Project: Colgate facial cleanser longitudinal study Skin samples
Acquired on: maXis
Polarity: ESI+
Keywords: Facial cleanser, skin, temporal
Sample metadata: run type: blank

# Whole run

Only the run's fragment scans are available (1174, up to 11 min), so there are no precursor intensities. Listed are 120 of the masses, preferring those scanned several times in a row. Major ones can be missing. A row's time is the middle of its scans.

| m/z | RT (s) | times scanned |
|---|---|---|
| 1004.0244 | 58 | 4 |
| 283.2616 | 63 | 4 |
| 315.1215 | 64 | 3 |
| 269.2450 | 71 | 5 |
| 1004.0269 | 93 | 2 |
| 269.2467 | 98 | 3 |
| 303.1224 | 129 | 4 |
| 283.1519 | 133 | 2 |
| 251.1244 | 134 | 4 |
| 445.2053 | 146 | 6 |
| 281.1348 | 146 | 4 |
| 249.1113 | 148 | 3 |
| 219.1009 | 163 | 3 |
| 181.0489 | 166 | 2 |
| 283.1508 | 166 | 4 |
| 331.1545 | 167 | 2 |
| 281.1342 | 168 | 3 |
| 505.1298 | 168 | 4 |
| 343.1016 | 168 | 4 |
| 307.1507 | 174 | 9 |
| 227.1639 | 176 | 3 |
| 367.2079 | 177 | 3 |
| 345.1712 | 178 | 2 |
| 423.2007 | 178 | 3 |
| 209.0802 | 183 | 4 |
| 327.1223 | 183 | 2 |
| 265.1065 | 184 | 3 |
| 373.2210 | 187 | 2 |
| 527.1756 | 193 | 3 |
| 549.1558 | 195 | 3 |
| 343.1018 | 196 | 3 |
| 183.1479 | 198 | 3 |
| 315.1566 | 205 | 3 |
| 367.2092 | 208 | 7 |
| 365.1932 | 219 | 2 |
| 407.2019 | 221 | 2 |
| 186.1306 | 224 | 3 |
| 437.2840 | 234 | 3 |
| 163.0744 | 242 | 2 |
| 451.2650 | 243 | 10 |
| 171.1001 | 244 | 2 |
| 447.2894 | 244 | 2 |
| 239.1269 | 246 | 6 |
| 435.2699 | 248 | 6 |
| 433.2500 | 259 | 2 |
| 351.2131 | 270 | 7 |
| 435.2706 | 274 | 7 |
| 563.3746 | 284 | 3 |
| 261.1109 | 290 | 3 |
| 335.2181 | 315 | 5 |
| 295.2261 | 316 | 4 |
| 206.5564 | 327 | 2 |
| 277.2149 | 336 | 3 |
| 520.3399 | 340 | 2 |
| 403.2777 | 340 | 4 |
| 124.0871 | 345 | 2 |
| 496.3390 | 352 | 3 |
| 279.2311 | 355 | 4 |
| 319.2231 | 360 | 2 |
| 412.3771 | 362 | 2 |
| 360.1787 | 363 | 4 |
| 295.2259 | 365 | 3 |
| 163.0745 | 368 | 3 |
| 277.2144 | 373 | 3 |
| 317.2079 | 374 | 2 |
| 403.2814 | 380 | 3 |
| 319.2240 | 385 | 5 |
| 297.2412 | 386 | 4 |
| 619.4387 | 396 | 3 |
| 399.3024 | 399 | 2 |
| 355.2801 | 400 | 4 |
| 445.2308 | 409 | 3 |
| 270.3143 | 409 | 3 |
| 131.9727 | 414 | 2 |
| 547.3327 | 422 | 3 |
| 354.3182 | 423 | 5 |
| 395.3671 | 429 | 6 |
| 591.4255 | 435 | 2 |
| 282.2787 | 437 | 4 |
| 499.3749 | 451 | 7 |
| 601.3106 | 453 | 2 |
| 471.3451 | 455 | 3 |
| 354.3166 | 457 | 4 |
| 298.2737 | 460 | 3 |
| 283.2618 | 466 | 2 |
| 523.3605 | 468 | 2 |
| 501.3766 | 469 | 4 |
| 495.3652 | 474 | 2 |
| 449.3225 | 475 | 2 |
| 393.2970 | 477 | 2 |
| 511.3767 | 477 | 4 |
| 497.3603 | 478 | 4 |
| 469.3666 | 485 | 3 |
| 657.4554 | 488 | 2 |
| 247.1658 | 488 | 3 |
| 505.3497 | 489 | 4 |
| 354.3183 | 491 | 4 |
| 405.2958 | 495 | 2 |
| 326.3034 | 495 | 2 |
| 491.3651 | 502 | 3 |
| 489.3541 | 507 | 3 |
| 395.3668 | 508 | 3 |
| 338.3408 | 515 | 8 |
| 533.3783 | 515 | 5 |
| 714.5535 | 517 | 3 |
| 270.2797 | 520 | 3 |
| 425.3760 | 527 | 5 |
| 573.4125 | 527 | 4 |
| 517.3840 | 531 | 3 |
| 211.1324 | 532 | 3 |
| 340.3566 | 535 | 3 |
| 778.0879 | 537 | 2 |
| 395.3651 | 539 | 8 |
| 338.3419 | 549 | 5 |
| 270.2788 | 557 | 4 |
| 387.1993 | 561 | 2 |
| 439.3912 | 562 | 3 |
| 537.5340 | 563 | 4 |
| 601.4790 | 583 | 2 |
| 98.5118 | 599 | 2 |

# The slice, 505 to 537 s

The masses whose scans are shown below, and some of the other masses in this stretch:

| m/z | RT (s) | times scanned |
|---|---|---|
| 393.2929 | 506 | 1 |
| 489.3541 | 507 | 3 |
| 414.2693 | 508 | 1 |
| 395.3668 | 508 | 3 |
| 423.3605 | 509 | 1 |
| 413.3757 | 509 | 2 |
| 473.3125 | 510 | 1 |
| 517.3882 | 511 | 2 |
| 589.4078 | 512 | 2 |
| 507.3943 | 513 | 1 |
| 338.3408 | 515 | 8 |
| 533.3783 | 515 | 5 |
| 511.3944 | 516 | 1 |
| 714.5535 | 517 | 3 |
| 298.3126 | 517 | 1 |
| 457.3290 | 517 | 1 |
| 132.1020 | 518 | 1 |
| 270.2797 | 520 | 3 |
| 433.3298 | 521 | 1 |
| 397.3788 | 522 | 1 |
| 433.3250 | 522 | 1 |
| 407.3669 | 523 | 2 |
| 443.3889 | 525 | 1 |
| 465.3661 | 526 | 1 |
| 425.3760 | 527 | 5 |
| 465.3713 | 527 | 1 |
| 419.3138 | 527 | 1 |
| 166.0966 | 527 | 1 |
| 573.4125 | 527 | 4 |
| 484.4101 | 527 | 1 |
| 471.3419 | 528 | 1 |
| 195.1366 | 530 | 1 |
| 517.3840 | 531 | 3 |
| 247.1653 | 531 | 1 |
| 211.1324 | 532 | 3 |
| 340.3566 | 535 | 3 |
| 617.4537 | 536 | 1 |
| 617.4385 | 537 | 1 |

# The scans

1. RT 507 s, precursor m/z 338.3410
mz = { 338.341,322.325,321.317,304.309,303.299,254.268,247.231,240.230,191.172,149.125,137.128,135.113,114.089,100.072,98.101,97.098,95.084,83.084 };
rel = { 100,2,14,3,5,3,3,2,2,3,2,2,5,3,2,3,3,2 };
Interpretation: Probably FA 22:1 amide, C22H43NO, as [M+H]+.

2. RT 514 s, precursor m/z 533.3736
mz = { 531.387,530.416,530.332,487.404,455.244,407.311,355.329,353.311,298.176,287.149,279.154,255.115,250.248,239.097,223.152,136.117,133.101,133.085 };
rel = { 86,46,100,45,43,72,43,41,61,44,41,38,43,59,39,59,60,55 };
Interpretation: Neutral losses: C6H12O6 to 353.311. Small ions: 133.101 C10H13+.

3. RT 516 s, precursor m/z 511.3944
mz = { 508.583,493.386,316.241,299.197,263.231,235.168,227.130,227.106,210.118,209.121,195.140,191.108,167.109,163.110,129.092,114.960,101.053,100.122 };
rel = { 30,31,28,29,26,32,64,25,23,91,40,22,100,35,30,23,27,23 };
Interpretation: Neutral losses: H2O to 493.386. Small ions: 129.092 C7H13O2+.

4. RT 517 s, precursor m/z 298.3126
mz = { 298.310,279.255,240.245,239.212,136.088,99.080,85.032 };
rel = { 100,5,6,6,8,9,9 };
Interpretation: Ion formula probably C19H40NO+. This scan alone may not settle the call.

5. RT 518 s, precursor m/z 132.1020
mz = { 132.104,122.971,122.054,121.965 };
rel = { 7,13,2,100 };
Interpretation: Ion formula probably C6H14NO2+. Some main peaks are unassigned, so the spectrum may be mixed.

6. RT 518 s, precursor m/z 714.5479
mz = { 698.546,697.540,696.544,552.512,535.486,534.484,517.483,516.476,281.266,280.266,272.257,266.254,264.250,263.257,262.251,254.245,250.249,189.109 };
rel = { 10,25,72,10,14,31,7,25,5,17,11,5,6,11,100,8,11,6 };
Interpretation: Tentatively the lipid HexCer 34:2;O3 (C40H75NO9, [M+H]+). Confidence 0.58.
Peaks:
262.251 C18H32N+
272.257 C16H34NO2+
516.476 C34H62NO2+
534.484 C34H64NO3+
552.512 C38H66NO+
696.544 C40H74NO8+ (loss of H2O)

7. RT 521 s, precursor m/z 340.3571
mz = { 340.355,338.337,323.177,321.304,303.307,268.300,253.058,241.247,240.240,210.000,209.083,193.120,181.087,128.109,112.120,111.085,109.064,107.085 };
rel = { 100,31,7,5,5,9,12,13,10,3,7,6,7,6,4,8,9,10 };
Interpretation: Ion formula probably C22H46NO+. This scan alone may not settle the call.

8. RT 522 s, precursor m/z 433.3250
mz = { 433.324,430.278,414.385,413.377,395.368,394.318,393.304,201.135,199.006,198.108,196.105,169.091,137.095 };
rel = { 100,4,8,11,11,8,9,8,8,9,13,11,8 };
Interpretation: Ion formula probably C25H46NaO4+. This ion alone may not settle the call.

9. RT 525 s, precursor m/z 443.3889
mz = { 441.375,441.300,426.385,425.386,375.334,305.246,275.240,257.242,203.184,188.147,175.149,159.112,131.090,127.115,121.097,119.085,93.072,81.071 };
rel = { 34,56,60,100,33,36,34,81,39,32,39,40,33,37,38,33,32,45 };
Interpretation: Ion formula C30H51O2+; adduct and structure open. This scan alone may not settle the call. Some main peaks are unassigned, so the spectrum may be mixed.

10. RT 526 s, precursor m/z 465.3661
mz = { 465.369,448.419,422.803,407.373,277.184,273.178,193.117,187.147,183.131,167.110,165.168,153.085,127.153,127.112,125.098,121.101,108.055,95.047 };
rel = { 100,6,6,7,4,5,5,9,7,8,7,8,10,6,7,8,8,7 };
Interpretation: Ion formula probably C30H50NaO2+. This ion alone may not settle the call.

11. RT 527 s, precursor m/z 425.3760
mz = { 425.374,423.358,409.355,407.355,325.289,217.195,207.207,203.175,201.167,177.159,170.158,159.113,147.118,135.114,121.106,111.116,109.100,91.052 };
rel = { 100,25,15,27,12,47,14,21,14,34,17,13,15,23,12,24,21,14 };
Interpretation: Ion formula probably C30H49O+. Some main peaks are unassigned, so the spectrum may be mixed.

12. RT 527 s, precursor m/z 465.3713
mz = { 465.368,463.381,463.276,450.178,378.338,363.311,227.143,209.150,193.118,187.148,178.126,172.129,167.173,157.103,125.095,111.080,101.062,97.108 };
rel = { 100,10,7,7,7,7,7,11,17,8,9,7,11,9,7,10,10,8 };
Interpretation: Ion formula C30H50NaO2+; adduct and structure open. This ion alone may not settle the call.

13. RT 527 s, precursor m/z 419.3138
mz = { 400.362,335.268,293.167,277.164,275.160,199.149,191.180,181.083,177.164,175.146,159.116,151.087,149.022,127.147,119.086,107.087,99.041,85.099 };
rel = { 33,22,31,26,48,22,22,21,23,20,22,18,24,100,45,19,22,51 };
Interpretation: C26H43O4+; most likely C26H42O4 as [M+H]+. No structure assigned.

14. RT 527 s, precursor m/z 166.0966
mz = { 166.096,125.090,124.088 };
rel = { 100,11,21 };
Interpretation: Ion formula probably C8H12N3O+. This scan alone may not settle the call.

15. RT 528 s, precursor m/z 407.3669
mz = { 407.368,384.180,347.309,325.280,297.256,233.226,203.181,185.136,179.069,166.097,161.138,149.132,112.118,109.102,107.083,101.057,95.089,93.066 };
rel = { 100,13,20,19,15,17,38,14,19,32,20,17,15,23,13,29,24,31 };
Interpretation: Ion formula probably C30H47+. Some main peaks are unassigned, so the spectrum may be mixed.

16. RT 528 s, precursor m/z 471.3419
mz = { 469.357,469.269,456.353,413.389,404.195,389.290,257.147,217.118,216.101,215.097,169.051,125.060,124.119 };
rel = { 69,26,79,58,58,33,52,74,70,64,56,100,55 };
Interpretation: Ion formula probably C28H48NaO4+. This ion alone may not settle the call.

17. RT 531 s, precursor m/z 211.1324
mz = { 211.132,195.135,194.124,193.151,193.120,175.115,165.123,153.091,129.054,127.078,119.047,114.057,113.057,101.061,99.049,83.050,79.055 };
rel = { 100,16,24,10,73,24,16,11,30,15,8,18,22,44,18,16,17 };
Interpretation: C12H19O3+; most likely C12H18O3 as [M+H]+. No structure assigned.

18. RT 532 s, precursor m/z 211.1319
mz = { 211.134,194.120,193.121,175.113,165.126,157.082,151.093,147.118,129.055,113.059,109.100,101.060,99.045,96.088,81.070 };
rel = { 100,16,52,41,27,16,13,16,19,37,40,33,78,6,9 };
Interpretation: Ion formula C12H19O3+; adduct and structure open. Confidence 0.99.
Peaks:
81.070 C6H9+
99.045 C5H7O2+
101.060 C5H9O2+
109.100 C8H13+
113.059 C6H9O2+ (loss of C6H10O)
129.055 C6H9O3+ (loss of C6H10)
147.118 C11H15+ (loss of CH2O2 + H2O)
165.126 C11H17O+ (loss of CH2O2)
175.113 C12H15O+ (loss of 2 H2O)
193.121 C12H17O2+ (loss of H2O)
211.134 precursor

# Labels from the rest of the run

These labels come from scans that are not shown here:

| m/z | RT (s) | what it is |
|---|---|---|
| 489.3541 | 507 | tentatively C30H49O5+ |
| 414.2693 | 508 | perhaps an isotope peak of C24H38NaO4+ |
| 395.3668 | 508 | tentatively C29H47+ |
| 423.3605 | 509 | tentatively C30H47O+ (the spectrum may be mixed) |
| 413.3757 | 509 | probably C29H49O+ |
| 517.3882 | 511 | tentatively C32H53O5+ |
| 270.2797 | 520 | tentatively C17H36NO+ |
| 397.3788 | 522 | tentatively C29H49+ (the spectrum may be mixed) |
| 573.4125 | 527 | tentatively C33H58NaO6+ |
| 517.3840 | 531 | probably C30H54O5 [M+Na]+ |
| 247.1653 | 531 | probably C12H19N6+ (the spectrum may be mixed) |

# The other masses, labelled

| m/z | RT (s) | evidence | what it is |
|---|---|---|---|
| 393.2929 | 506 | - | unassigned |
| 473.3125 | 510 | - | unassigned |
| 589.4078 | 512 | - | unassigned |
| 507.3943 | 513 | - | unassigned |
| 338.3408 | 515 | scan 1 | likely FA 22:1 amide, C22H43NO [M+H]+, usually a lab contaminant |
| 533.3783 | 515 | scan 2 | unassigned |
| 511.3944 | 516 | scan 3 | unassigned |
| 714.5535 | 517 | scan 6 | tentatively HexCer 34:2;O3, C40H75NO9 [M+H]+ |
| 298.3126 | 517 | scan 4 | tentatively C19H40NO+ |
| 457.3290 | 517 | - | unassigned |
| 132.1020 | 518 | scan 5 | tentatively C6H14NO2+ (the spectrum may be mixed) |
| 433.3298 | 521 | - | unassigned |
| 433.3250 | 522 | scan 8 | tentatively C25H46NaO4+ |
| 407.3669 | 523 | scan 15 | tentatively C30H47+ (the spectrum may be mixed) |
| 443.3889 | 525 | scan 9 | probably C30H51O2+ (the spectrum may be mixed) |
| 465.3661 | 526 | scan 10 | tentatively C30H50NaO2+ |
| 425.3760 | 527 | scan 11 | tentatively C30H49O+ (the spectrum may be mixed) |
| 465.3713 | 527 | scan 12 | probably C30H50NaO2+ |
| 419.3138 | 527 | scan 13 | probably C26H42O4 [M+H]+ |
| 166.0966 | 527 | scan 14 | tentatively C8H12N3O+ |
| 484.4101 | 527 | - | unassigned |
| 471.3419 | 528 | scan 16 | tentatively C28H48NaO4+ |
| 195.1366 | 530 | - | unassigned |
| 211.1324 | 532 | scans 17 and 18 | probably C12H18O3 [M+H]+ |
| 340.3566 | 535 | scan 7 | tentatively C22H46NO+ |
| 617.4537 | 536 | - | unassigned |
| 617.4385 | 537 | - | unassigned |